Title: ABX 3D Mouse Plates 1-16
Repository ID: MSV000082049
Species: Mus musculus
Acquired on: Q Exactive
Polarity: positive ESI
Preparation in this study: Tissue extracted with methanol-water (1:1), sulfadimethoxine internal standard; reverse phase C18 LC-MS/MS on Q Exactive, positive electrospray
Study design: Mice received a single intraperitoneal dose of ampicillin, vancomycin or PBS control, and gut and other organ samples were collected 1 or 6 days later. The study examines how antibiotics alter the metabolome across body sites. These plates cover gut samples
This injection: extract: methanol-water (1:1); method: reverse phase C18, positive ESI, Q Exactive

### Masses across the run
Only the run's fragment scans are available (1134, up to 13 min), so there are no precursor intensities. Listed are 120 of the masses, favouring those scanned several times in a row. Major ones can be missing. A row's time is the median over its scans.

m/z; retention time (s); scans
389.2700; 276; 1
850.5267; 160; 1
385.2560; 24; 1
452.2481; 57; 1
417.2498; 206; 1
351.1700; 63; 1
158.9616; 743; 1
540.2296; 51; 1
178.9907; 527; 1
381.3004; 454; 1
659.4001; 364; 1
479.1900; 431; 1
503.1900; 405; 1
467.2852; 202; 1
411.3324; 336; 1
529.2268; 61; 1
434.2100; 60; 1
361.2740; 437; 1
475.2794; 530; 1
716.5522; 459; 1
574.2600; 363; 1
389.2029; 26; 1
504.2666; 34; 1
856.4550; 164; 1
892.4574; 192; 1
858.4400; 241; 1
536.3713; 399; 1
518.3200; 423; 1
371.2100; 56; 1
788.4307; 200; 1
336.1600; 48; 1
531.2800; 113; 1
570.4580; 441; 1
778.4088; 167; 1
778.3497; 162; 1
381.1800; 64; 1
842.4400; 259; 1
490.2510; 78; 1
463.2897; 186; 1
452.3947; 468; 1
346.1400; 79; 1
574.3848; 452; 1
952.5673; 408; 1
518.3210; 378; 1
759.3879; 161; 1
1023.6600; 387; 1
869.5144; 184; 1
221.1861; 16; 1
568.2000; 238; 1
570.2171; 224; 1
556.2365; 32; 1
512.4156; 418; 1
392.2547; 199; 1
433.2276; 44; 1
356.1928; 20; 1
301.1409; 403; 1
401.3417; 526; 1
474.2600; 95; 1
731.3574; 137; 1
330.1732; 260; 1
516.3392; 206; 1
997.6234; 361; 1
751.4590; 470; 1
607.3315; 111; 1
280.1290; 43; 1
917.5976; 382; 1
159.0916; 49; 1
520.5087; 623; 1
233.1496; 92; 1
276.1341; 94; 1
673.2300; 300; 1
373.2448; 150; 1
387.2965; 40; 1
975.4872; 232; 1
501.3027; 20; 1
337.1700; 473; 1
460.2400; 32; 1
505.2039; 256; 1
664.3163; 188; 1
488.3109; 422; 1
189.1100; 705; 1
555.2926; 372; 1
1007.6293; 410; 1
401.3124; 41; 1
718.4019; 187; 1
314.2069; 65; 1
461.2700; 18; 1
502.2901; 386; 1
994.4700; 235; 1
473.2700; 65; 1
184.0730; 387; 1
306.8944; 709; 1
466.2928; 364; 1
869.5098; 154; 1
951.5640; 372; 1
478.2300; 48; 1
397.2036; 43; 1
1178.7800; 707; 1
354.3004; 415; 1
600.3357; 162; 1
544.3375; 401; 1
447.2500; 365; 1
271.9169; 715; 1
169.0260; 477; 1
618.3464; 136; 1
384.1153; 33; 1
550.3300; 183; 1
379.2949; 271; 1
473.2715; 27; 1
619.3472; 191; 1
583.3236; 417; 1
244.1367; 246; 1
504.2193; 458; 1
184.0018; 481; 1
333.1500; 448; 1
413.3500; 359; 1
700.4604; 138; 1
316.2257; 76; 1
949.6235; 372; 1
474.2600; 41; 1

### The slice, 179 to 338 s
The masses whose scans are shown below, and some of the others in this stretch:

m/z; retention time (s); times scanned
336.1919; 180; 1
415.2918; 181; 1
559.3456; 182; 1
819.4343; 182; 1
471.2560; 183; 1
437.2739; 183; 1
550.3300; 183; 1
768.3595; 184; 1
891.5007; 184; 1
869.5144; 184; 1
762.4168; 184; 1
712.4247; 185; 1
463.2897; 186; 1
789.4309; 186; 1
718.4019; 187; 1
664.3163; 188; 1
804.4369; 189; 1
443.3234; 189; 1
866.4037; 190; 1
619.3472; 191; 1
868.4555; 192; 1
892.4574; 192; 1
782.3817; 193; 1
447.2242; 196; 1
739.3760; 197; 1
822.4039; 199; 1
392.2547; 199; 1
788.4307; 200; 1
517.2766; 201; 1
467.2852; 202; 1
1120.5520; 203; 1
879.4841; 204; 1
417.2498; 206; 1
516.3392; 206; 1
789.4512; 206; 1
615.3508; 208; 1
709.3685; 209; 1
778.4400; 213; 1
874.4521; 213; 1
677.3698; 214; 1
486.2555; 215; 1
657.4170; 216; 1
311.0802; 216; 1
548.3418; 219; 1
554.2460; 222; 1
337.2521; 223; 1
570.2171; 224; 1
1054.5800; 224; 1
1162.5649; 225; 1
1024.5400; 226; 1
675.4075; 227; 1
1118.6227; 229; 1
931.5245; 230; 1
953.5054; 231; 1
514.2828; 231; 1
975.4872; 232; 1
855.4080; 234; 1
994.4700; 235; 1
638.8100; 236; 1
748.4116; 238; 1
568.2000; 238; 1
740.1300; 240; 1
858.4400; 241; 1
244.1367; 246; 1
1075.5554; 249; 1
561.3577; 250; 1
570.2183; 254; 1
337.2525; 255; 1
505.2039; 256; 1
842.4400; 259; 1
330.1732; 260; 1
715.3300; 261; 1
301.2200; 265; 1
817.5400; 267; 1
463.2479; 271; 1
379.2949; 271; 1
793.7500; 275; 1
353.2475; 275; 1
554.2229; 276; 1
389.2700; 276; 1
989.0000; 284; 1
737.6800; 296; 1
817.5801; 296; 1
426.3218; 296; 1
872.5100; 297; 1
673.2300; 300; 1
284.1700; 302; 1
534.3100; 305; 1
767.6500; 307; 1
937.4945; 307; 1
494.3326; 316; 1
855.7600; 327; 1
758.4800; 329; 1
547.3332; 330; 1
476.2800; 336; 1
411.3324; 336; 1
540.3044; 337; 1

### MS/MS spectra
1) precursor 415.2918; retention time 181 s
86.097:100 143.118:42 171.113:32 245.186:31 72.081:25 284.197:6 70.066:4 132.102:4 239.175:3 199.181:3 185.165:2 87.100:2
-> Tentatively CC(C)CC(NC(=O)C(CC(C)C)NC(=O)C(NC(=O)C(C)N)C(C)C)C(=O)O or a related isomer (C20H38N4O5, [M+H]+). Estimated probability 0.51. Class: Polypeptides.
Annotated peaks:
- m/z 72.081 C4H10N+
- m/z 86.097 C5H12N+
- m/z 143.118 C7H15N2O+
- m/z 171.113 C8H15N2O2+
- m/z 245.186 C12H25N2O3+
- m/z 284.197 C14H26N3O3+

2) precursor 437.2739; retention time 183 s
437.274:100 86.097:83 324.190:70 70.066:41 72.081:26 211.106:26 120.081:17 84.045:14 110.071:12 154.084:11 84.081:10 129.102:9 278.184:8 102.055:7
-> Appears at about the same time as scan 1, and the two masses fit one molecule, C20H38N4O5, as [M+H]+ there and [M+Na]+ here. The ion is then C20H38N4NaO5+.
Annotated peaks:
- m/z 70.066 C4H8N+
- m/z 72.081 C4H10N+
- m/z 84.045 C4H6NO+
- m/z 84.081 C5H10N+
- m/z 86.097 C5H12N+
- m/z 102.055 C4H8NO2+
- m/z 110.071 C5H8N3+
- m/z 120.081 C8H10N+
- m/z 154.084 C6H13NNaO2+
- m/z 211.106 C8H16N2NaO3+
- m/z 278.184 C13H25N3NaO2+
- m/z 324.190 C14H27N3NaO4+
- m/z 437.274 precursor

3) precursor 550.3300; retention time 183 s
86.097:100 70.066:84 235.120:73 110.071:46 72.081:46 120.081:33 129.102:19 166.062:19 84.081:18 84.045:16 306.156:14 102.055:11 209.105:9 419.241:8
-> Ranked ion formulas (unconfirmed): C29H48N3O5S+ 0.12. Small ions: 120.081 C8H10N+, 110.071 C5H8N3+, 102.055 C4H8NO2+, 86.097 C5H12N+, 84.081 C5H10N+, 84.045 C4H6NO+, 72.081 C4H10N+, 70.066 C4H8N+.

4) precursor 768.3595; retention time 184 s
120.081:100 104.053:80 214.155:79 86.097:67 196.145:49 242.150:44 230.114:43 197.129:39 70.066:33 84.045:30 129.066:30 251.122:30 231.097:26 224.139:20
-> Composition C34H54N7O11S+; not identified further. Estimated probability 0.96. Class: Carboxylic acids and derivatives.
Annotated peaks:
- m/z 70.066 C4H8N+
- m/z 84.045 C4H6NO+
- m/z 86.097 C5H12N+
- m/z 104.053 C4H10NS+
- m/z 120.081 C8H10N+
- m/z 129.066 C5H9N2O2+
- m/z 196.145 C10H18N3O+
- m/z 197.129 C10H17N2O2+
- m/z 214.155 C10H20N3O2+
- m/z 224.139 C11H18N3O2+
- m/z 230.114 C9H16N3O4+
- m/z 231.097 C9H15N2O5+
- m/z 242.150 C11H20N3O3+
- m/z 251.122 C13H19N2OS+

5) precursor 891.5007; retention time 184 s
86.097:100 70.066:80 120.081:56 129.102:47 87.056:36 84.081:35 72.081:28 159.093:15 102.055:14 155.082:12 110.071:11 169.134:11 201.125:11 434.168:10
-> Small ions: 169.134 C9H17N2O+, 155.082 C7H11N2O2+, 120.081 C8H10N+, 110.071 C5H8N3+, 102.055 C4H8NO2+, 87.056 C3H7N2O+, 86.097 C5H12N+, 84.081 C5H10N+, 72.081 C4H10N+, 70.066 C4H8N+.

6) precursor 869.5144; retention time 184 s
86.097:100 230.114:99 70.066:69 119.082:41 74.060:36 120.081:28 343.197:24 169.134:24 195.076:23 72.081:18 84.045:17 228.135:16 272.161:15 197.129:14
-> Small ions: 169.134 C9H17N2O+, 120.081 C8H10N+, 119.082 C4H11N2O2+, 86.097 C5H12N+, 84.045 C4H6NO+, 74.060 C3H8NO+, 72.081 C4H10N+, 70.066 C4H8N+.

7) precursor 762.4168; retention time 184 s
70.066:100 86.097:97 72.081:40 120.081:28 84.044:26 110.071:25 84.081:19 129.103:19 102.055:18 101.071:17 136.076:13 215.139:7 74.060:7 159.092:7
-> Small ions: 159.092 C10H11N2+, 136.076 C8H10NO+, 120.081 C8H10N+, 110.071 C5H8N3+, 102.055 C4H8NO2+, 101.071 C4H9N2O+, 86.097 C5H12N+, 84.081 C5H10N+, 84.044 C4H6NO+, 74.060 C3H8NO+, 72.081 C4H10N+, 70.066 C4H8N+.

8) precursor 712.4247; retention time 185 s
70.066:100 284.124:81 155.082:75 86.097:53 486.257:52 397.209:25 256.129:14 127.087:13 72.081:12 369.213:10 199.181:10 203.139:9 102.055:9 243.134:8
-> C33H58N7O10+; most likely C33H57N7O10 as [M+H]+. No structure assigned. Estimated probability 0.86.
Annotated peaks:
- m/z 70.066 C4H8N+
- m/z 72.081 C4H10N+
- m/z 86.097 C5H12N+
- m/z 102.055 C4H8NO2+
- m/z 127.087 C6H11N2O+
- m/z 155.082 C7H11N2O2+
- m/z 199.181 C11H23N2O+
- m/z 203.139 C9H19N2O3+
- m/z 256.129 C11H18N3O4+
- m/z 284.124 C12H18N3O5+
- m/z 486.257 C21H36N5O8+

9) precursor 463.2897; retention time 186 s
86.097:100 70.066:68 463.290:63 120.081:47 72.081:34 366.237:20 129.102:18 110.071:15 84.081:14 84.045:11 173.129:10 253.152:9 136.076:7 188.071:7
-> C22H40N4NaO5+; most likely C22H40N4O5 as [M+Na]+. No structure assigned. Estimated probability 0.73.
Annotated peaks:
- m/z 70.066 C4H8N+
- m/z 72.081 C4H10N+
- m/z 84.045 C4H6NO+
- m/z 84.081 C5H10N+
- m/z 86.097 C5H12N+
- m/z 110.071 C5H8N3+
- m/z 120.081 C8H10N+
- m/z 136.076 C8H10NO+
- m/z 173.129 C8H17N2O2+
- m/z 188.071 C11H10NO2+
- m/z 253.152 C11H22N2NaO3+
- m/z 366.237 C17H33N3NaO4+ loss of C5H7NO
- m/z 463.290 precursor

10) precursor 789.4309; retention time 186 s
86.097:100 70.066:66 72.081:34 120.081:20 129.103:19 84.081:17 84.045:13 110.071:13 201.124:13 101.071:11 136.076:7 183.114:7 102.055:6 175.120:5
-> Ion formula probably C33H61N10O10S+. A better scan would help confirm this. Estimated probability 0.68.
Annotated peaks:
- m/z 70.066 C4H8N+
- m/z 72.081 C4H10N+
- m/z 84.045 C4H6NO+
- m/z 84.081 C5H10N+
- m/z 86.097 C5H12N+
- m/z 101.071 C4H9N2O+
- m/z 102.055 C4H8NO2+
- m/z 110.071 C5H8N3+
- m/z 120.081 C8H10N+
- m/z 136.076 C8H10NO+
- m/z 201.124 C9H17N2O3+

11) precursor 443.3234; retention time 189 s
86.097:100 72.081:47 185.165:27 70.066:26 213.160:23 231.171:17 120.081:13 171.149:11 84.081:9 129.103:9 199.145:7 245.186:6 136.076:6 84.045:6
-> C22H43N4O5+; most likely C22H42N4O5 as [M+H]+. No structure assigned. Estimated probability 0.99. Class: Polypeptides.
Annotated peaks:
- m/z 70.066 C4H8N+
- m/z 72.081 C4H10N+
- m/z 84.045 C4H6NO+
- m/z 84.081 C5H10N+
- m/z 86.097 C5H12N+
- m/z 120.081 C8H10N+
- m/z 136.076 C8H10NO+
- m/z 171.149 C9H19N2O+
- m/z 185.165 C10H21N2O+
- m/z 199.145 C10H19N2O2+
- m/z 213.160 C11H21N2O2+
- m/z 231.171 C11H23N2O3+
- m/z 245.186 C12H25N2O3+

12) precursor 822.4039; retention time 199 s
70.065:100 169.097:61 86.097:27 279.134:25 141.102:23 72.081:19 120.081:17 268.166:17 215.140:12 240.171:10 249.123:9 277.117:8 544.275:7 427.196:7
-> C41H56N7O11+; most likely C41H55N7O11 as [M+H]+. No structure assigned. Estimated probability 0.95. Class: Carboxylic acids and derivatives.
Annotated peaks:
- m/z 70.065 C4H8N+
- m/z 72.081 C4H10N+
- m/z 86.097 C5H12N+
- m/z 120.081 C8H10N+
- m/z 141.102 C7H13N2O+
- m/z 169.097 C8H13N2O2+
- m/z 215.140 C10H19N2O3+
- m/z 240.171 C12H22N3O2+
- m/z 249.123 C13H17N2O3+
- m/z 268.166 C13H22N3O3+
- m/z 279.134 C14H19N2O4+

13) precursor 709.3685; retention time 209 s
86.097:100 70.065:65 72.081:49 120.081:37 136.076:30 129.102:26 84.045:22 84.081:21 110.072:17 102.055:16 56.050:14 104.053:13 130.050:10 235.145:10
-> Small ions: 136.076 C8H10NO+, 130.050 C5H8NO3+, 120.081 C8H10N+, 110.072 C5H8N3+, 102.055 C4H8NO2+, 86.097 C5H12N+, 84.081 C5H10N+, 84.045 C4H6NO+, 72.081 C4H10N+, 70.065 C4H8N+, 56.050 C3H6N+.

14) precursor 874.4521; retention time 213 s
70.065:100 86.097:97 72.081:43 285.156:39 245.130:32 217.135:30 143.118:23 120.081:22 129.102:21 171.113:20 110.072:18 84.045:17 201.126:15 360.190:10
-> C41H64N9O10S+; most likely C41H63N9O10S as [M+H]+. No structure assigned. Estimated probability 0.80.
Annotated peaks:
- m/z 70.065 C4H8N+
- m/z 72.081 C4H10N+
- m/z 84.045 C4H6NO+
- m/z 86.097 C5H12N+
- m/z 110.072 C5H8N3+
- m/z 120.081 C8H10N+
- m/z 143.118 C7H15N2O+
- m/z 171.113 C8H15N2O2+
- m/z 201.126 C12H15N3+•

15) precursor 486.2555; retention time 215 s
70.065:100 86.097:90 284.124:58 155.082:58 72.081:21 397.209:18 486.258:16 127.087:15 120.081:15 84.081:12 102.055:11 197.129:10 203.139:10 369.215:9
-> C21H36N5O8+; most likely C21H35N5O8 as [M+H]+. No structure assigned. Estimated probability 0.98.
Chance of each structure for C21H35N5O8 [M+H]+:
- 0.07 CCC(C)C(NC(=O)C(CCC(=O)O)NC(=O)CNC(=O)C1CCCN1)C(=O)NC(C)C(=O)O (in silico)
- 0.03 CC(C)CC(NC(=O)C(CCC(=O)O)NC(=O)CNC(=O)C1CCCN1)C(=O)NC(C)C(=O)O (in silico)
- 0.90 none of these
Annotated peaks:
- m/z 70.065 C4H8N+
- m/z 72.081 C4H10N+
- m/z 84.081 C5H10N+
- m/z 86.097 C5H12N+
- m/z 102.055 C4H8NO2+
- m/z 120.081 C8H10N+
- m/z 127.087 C6H11N2O+
- m/z 155.082 C7H11N2O2+
- m/z 197.129 C10H17N2O2+
- m/z 203.139 C9H19N2O3+
- m/z 284.124 C12H18N3O5+
- m/z 397.209 C18H29N4O6+ loss of C3H7NO2
- m/z 486.258 precursor

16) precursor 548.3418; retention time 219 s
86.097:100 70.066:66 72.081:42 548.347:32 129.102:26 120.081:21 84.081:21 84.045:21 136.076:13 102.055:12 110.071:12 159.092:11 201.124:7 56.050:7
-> Ion formula probably C28H46N5O6+. A better scan would help confirm this. Estimated probability 0.72.
Annotated peaks:
- m/z 56.050 C3H6N+
- m/z 70.066 C4H8N+
- m/z 72.081 C4H10N+
- m/z 84.045 C4H6NO+
- m/z 84.081 C5H10N+
- m/z 86.097 C5H12N+
- m/z 102.055 C4H8NO2+
- m/z 110.071 C5H8N3+
- m/z 120.081 C8H10N+
- m/z 136.076 C8H10NO+
- m/z 159.092 C10H11N2+
- m/z 201.124 C9H17N2O3+
- m/z 548.347 precursor

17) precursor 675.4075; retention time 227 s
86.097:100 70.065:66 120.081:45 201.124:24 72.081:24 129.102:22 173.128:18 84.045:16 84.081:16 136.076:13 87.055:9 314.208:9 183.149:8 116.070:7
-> Ranked ion formulas (unconfirmed): C33H59N2O12+ 0.08. Small ions: 136.076 C8H10NO+, 120.081 C8H10N+, 116.070 C5H10NO2+, 87.055 C3H7N2O+, 86.097 C5H12N+, 84.081 C5H10N+, 84.045 C4H6NO+, 72.081 C4H10N+, 70.065 C4H8N+.

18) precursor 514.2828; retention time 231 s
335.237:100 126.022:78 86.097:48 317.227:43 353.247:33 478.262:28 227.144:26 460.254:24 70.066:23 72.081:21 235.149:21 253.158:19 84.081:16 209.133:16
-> C26H44NO7S+; most likely C26H43NO7S as [M+H]+. No structure assigned. Estimated probability 0.91. Class: Steroids and steroid derivatives.
Chance of each structure for C26H43NO7S [M+H]+:
- 0.18 7-oxo-taurodeoxycholate, CC(CCC(=O)NCCS(=O)(=O)O)C1CCC2C3C(=O)CC4CC(O)CCC4(C)C3CC(O)C12C
- 0.04 CC(CCC(=O)NCCS(=O)(=O)O)C1CCC2C3C(=O)C(O)C4CC(O)CCC4(C)C3CCC12C (in silico)
- 0.03 CC(CCC(=O)NCCS(=O)(=O)O)C1CC(O)C2=C3CCC4CC(O)CCC4(C)C3CC(O)C21C (in silico)
- 0.75 none of these
Annotated peaks:
- m/z 70.066 C4H8N+
- m/z 72.081 C4H10N+
- m/z 84.081 C5H10N+
- m/z 86.097 C5H12N+
- m/z 126.022 C2H8NO3S+
- m/z 209.133 C16H17+
- m/z 227.144 C16H19O+
- m/z 235.149 C18H19+
- m/z 253.158 C18H21O+
- m/z 317.227 C24H29+
- m/z 335.237 C24H31O+
- m/z 353.247 C24H33O2+
- m/z 478.262 C26H40NO5S+ loss of 2 H2O

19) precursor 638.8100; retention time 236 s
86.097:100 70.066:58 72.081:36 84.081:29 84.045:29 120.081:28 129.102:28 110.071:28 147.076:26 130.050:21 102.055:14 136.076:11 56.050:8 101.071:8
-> Small ions: 147.076 C5H11N2O3+, 136.076 C8H10NO+, 130.050 C5H8NO3+, 120.081 C8H10N+, 110.071 C5H8N3+, 102.055 C4H8NO2+, 101.071 C4H9N2O+, 86.097 C5H12N+, 84.081 C5H10N+, 84.045 C4H6NO+, 72.081 C4H10N+, 70.066 C4H8N+, 56.050 C3H6N+.

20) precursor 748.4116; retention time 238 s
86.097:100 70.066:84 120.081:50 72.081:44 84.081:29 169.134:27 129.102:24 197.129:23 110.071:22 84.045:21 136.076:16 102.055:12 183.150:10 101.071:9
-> Small ions: 136.076 C8H10NO+, 120.081 C8H10N+, 110.071 C5H8N3+, 102.055 C4H8NO2+, 101.071 C4H9N2O+, 86.097 C5H12N+, 84.081 C5H10N+, 84.045 C4H6NO+, 72.081 C4H10N+, 70.066 C4H8N+.

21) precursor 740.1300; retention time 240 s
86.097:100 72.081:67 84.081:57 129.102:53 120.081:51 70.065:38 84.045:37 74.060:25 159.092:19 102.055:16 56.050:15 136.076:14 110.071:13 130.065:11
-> Small ions: 159.092 C10H11N2+, 136.076 C8H10NO+, 130.065 C9H8N+, 120.081 C8H10N+, 110.071 C5H8N3+, 102.055 C4H8NO2+, 86.097 C5H12N+, 84.081 C5H10N+, 84.045 C4H6NO+, 74.060 C3H8NO+, 72.081 C4H10N+, 70.065 C4H8N+, 56.050 C3H6N+.

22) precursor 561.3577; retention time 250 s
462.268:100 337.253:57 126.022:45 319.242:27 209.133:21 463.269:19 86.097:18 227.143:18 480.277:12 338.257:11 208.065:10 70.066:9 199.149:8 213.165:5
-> C28H53N2O7S+; most likely C28H49NO7S as [M+NH4]+. No structure assigned. Estimated probability 0.97. Class: Steroids and steroid derivatives.
Annotated peaks:
- m/z 70.066 C4H8N+
- m/z 86.097 C5H12N+
- m/z 126.022 C2H8NO3S+
- m/z 199.149 C15H19+
- m/z 208.065 C7H14NO4S+
- m/z 213.165 C16H21+
- m/z 227.143 C16H19O+
- m/z 319.242 C16H35N2O2S+
- m/z 337.253 C16H37N2O3S+
- m/z 462.268 C26H40NO4S+
- m/z 480.277 C26H42NO5S+

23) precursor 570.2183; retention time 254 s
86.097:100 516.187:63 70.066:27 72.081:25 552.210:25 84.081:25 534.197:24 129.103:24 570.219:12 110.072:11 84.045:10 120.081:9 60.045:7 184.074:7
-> Formula C27H30F2N7O3P ([M+H]+), rings plus double bonds: 16. No structure assigned.
Annotated peaks:
- m/z 70.066 C4H8N+
- m/z 72.081 C4H10N+
- m/z 84.081 C5H10N+
- m/z 86.097 C5H12N+
- m/z 110.072 C5H8N3+
- m/z 570.219 precursor

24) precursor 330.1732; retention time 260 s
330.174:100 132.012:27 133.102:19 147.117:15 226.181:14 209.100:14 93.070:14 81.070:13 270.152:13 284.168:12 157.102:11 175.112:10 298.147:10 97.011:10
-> Ion formula probably C16H28NO4S+. Estimated probability 0.75.
Chance of each structure for C16H27NO4S [M+H]+:
- 0.11 COC(=O)CCCCCCC=CCCC1NC(C(=O)O)CS1 (in silico)
- 0.89 none of these
Annotated peaks:
- m/z 81.070 C6H9+
- m/z 93.070 C7H9+
- m/z 97.011 C5H5S+
- m/z 132.012 C4H6NO2S+
- m/z 133.102 C10H13+
- m/z 147.117 C11H15+
- m/z 157.102 C12H13+
- m/z 175.112 C12H15O+
- m/z 209.100 C12H17OS+
- m/z 226.181 C13H24NO2+
- m/z 270.152 C14H24NO2S+ loss of C2H4O2
- m/z 284.168 C15H26NO2S+ loss of CH2O2
- m/z 298.147 C15H24NO3S+ loss of CH4O
- m/z 330.174 precursor

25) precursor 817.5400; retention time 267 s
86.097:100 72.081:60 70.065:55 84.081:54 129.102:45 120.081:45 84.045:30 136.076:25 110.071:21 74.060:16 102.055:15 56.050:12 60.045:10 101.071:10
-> Small ions: 136.076 C8H10NO+, 120.081 C8H10N+, 110.071 C5H8N3+, 102.055 C4H8NO2+, 101.071 C4H9N2O+, 86.097 C5H12N+, 84.081 C5H10N+, 84.045 C4H6NO+, 74.060 C3H8NO+, 72.081 C4H10N+, 70.065 C4H8N+, 60.045 C2H6NO+, 56.050 C3H6N+.

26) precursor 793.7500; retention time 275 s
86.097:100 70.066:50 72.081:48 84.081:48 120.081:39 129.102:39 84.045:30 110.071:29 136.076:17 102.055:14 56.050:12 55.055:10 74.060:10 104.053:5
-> Small ions: 136.076 C8H10NO+, 120.081 C8H10N+, 110.071 C5H8N3+, 102.055 C4H8NO2+, 86.097 C5H12N+, 84.081 C5H10N+, 84.045 C4H6NO+, 74.060 C3H8NO+, 72.081 C4H10N+, 70.066 C4H8N+, 56.050 C3H6N+, 55.055 C4H7+.

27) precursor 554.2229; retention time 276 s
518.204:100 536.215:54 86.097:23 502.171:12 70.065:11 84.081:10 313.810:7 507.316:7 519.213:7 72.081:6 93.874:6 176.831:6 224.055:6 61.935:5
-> Formula C26H35NO12 ([M+H]+), rings plus double bonds: 10. No structure assigned.
Annotated peaks:
- m/z 70.065 C4H8N+
- m/z 72.081 C4H10N+
- m/z 84.081 C5H10N+
- m/z 86.097 C5H12N+
- m/z 224.055 C10H10NO5+
- m/z 502.171 C25H28NO10+
- m/z 518.204 C26H32NO10+ loss of 2 H2O
- m/z 536.215 C26H34NO11+ loss of H2O

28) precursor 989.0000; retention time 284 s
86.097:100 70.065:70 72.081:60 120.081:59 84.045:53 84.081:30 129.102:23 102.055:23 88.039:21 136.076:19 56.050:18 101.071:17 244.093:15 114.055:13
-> Small ions: 136.076 C8H10NO+, 120.081 C8H10N+, 114.055 C5H8NO2+, 102.055 C4H8NO2+, 101.071 C4H9N2O+, 88.039 C3H6NO2+, 86.097 C5H12N+, 84.081 C5H10N+, 84.045 C4H6NO+, 72.081 C4H10N+, 70.065 C4H8N+, 56.050 C3H6N+.

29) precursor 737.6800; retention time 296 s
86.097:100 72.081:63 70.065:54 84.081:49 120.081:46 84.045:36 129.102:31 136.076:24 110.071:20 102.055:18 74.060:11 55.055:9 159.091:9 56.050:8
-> Small ions: 159.091 C10H11N2+, 136.076 C8H10NO+, 120.081 C8H10N+, 110.071 C5H8N3+, 102.055 C4H8NO2+, 86.097 C5H12N+, 84.081 C5H10N+, 84.045 C4H6NO+, 74.060 C3H8NO+, 72.081 C4H10N+, 70.065 C4H8N+, 56.050 C3H6N+, 55.055 C4H7+.

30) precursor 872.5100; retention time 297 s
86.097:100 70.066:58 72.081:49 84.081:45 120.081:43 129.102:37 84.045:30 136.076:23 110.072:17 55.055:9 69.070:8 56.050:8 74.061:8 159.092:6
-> Small ions: 159.092 C10H11N2+, 136.076 C8H10NO+, 120.081 C8H10N+, 110.072 C5H8N3+, 86.097 C5H12N+, 84.081 C5H10N+, 84.045 C4H6NO+, 74.061 C3H8NO+, 72.081 C4H10N+, 70.066 C4H8N+, 69.070 C5H9+, 56.050 C3H6N+, 55.055 C4H7+.

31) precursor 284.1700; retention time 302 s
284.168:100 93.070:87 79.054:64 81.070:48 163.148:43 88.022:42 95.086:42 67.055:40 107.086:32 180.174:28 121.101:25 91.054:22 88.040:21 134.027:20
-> Ion formula probably C15H26NO2S+. Estimated probability 0.75.
Annotated peaks:
- m/z 67.055 C5H7+
- m/z 79.054 C6H7+
- m/z 81.070 C6H9+
- m/z 88.022 C3H6NS+
- m/z 88.040 C3H6NO2+
- m/z 91.054 C7H7+
- m/z 93.070 C7H9+
- m/z 95.086 C7H11+
- m/z 107.086 C8H11+
- m/z 121.101 C9H13+
- m/z 134.027 C4H8NO2S+
- m/z 163.148 C12H19+
- m/z 180.174 C12H22N+
- m/z 284.168 precursor

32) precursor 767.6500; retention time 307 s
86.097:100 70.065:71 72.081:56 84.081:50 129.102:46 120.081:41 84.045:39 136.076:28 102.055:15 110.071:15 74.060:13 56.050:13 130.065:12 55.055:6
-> Small ions: 136.076 C8H10NO+, 130.065 C9H8N+, 120.081 C8H10N+, 110.071 C5H8N3+, 102.055 C4H8NO2+, 86.097 C5H12N+, 84.081 C5H10N+, 84.045 C4H6NO+, 74.060 C3H8NO+, 72.081 C4H10N+, 70.065 C4H8N+, 56.050 C3H6N+, 55.055 C4H7+.

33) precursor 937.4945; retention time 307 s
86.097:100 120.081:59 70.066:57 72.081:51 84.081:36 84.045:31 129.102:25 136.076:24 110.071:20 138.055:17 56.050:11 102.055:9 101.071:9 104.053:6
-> Small ions: 138.055 C7H8NO2+, 136.076 C8H10NO+, 120.081 C8H10N+, 110.071 C5H8N3+, 102.055 C4H8NO2+, 101.071 C4H9N2O+, 86.097 C5H12N+, 84.081 C5H10N+, 84.045 C4H6NO+, 72.081 C4H10N+, 70.066 C4H8N+, 56.050 C3H6N+.

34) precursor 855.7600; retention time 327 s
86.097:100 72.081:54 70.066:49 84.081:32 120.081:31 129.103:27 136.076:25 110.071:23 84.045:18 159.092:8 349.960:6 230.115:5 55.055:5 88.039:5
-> Small ions: 159.092 C10H11N2+, 136.076 C8H10NO+, 120.081 C8H10N+, 110.071 C5H8N3+, 86.097 C5H12N+, 84.081 C5H10N+, 84.045 C4H6NO+, 72.081 C4H10N+, 70.066 C4H8N+, 55.055 C4H7+.

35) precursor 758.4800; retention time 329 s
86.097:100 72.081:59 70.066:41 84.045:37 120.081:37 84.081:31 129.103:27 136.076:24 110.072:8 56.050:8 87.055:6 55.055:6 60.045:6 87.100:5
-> Small ions: 136.076 C8H10NO+, 120.081 C8H10N+, 87.055 C3H7N2O+, 86.097 C5H12N+, 84.081 C5H10N+, 84.045 C4H6NO+, 72.081 C4H10N+, 70.066 C4H8N+, 60.045 C2H6NO+, 56.050 C3H6N+, 55.055 C4H7+.

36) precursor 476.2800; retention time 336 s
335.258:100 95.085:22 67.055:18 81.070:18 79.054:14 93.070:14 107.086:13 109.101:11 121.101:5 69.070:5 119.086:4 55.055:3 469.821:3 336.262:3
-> Composition C23H43NO7P+; not identified further. Estimated probability 1.00. Class: Glycerophospholipids.
Annotated peaks:
- m/z 67.055 C5H7+
- m/z 69.070 C5H9+
- m/z 79.054 C6H7+
- m/z 81.070 C6H9+
- m/z 93.070 C7H9+
- m/z 95.085 C7H11+
- m/z 107.086 C8H11+
- m/z 109.101 C8H13+
- m/z 121.101 C9H13+
- m/z 335.258 C21H35O3+

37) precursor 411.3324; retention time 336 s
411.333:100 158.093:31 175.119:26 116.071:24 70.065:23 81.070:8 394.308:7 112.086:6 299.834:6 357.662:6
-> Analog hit: FA 17:1 amide of arginine | [M+H]+ | delta -14.0157 | -CH2. That gives C22H42N4O3 ([M+H]+). The link is tentative.
Annotated peaks:
- m/z 70.065 C4H8N+
- m/z 81.070 C6H9+
- m/z 112.086 C5H10N3+
- m/z 116.071 C5H10NO2+
- m/z 158.093 C6H12N3O2+
- m/z 175.119 C6H15N4O2+
- m/z 394.308 C22H40N3O3+ loss of NH3
- m/z 411.333 precursor

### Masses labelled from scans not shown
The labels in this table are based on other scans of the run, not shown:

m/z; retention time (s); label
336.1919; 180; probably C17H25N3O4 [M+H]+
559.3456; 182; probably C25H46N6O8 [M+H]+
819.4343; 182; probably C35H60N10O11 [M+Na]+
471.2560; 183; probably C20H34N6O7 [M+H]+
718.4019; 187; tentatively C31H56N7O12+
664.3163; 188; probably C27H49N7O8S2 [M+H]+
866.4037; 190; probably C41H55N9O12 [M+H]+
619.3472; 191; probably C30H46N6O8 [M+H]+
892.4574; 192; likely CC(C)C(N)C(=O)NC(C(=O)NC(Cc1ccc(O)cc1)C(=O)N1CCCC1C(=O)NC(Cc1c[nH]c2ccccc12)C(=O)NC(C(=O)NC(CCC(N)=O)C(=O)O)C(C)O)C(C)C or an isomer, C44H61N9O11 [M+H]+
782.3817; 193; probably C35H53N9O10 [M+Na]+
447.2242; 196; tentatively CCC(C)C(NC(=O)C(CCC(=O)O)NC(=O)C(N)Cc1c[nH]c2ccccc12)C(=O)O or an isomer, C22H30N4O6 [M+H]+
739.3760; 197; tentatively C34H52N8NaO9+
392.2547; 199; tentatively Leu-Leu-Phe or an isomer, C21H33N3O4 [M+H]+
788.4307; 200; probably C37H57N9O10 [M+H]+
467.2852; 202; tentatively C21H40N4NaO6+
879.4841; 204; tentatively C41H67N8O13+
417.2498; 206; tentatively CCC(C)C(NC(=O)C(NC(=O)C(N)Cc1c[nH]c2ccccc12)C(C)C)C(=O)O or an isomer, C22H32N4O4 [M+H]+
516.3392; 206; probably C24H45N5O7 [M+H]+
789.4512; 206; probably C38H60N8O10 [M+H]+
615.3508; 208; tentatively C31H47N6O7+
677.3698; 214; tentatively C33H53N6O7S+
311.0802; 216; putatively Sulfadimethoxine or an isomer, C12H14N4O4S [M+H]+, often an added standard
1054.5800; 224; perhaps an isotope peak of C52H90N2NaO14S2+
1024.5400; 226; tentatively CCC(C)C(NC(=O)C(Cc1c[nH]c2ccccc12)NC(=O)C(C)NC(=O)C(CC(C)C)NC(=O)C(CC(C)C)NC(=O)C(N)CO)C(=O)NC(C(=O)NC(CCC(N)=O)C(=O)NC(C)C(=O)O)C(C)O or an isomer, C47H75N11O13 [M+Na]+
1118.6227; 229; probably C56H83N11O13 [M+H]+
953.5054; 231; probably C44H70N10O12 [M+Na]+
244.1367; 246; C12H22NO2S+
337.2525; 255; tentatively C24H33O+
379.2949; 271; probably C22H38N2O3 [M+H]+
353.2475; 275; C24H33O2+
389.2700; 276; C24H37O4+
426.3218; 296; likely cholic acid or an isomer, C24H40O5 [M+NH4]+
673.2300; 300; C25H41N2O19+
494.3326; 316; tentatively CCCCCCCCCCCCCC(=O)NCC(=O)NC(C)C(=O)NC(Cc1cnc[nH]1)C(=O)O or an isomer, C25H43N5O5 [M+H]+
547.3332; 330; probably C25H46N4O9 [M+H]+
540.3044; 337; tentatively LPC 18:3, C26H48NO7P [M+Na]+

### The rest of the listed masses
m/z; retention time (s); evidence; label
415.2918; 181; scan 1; tentatively CC(C)CC(NC(=O)C(CC(C)C)NC(=O)C(NC(=O)C(C)N)C(C)C)C(=O)O or an isomer, C20H38N4O5 [M+H]+
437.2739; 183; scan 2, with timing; probably [M+Na]+ of the molecule that gives 415.2918 (C20H38N4O5)
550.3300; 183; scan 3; unknown
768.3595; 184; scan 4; C34H54N7O11S+
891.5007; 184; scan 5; unknown
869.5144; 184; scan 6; unknown
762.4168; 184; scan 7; unknown
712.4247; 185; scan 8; probably C33H57N7O10 [M+H]+
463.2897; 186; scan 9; probably C22H40N4O5 [M+Na]+
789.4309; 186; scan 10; tentatively C33H61N10O10S+
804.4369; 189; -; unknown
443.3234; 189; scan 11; probably C22H42N4O5 [M+H]+
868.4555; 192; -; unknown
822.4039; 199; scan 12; probably C41H55N7O11 [M+H]+
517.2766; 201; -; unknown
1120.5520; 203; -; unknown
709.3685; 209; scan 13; unknown
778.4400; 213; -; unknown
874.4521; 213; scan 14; probably C41H63N9O10S [M+H]+
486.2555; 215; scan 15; probably C21H35N5O8 [M+H]+
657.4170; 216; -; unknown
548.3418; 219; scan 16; tentatively C28H46N5O6+
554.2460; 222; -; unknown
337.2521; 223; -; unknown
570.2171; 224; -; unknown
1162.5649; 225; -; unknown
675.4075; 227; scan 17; unknown
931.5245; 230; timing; probably [M+H]+ of the molecule that gives 953.5054 (C44H70N10O12)
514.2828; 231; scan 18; probably C26H43NO7S [M+H]+
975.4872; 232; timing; probably [M+2Na-H]+ of the molecule that gives 953.5054 (C44H70N10O12)
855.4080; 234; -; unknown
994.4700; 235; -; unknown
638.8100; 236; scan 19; unknown
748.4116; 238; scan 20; unknown
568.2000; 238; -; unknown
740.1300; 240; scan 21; unknown
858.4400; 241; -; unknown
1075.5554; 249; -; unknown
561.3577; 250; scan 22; probably C28H49NO7S [M+NH4]+
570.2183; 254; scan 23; probably C27H30F2N7O3P [M+H]+
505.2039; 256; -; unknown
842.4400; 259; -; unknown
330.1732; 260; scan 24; tentatively C16H28NO4S+
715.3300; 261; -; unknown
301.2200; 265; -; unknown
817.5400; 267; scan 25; unknown
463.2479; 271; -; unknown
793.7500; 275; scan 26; unknown
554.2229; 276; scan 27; probably C26H35NO12 [M+H]+
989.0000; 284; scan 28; unknown
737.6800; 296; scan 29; unknown
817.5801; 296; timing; probably [2M+H]+ of the molecule that gives 426.3218 (likely cholic acid or an isomer)
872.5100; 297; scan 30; unknown
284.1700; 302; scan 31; tentatively C15H26NO2S+
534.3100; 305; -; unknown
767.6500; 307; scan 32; unknown
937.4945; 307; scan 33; unknown
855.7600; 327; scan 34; unknown
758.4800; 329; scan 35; unknown
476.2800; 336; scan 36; C23H43NO7P+
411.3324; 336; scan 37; probably C22H42N4O3 [M+H]+

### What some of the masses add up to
- At 181 s, 2 masses probably come from one molecule, tentatively CC(C)CC(NC(=O)C(CC(C)C)NC(=O)C(NC(=O)C(C)N)C(C)C)C(=O)O or an isomer (C20H38N4O5): 415.2918 [M+H]+ and 437.2739 [M+Na]+.
- At 231 s, 3 masses probably come from one molecule, C44H70N10O12: 953.5054 [M+Na]+, 931.5245 [M+H]+ and 975.4872 [M+2Na-H]+.
- At 296 s, 2 masses probably come from one molecule, likely cholic acid or an isomer (C24H40O5): 426.3218 [M+NH4]+ and 817.5801 [2M+H]+.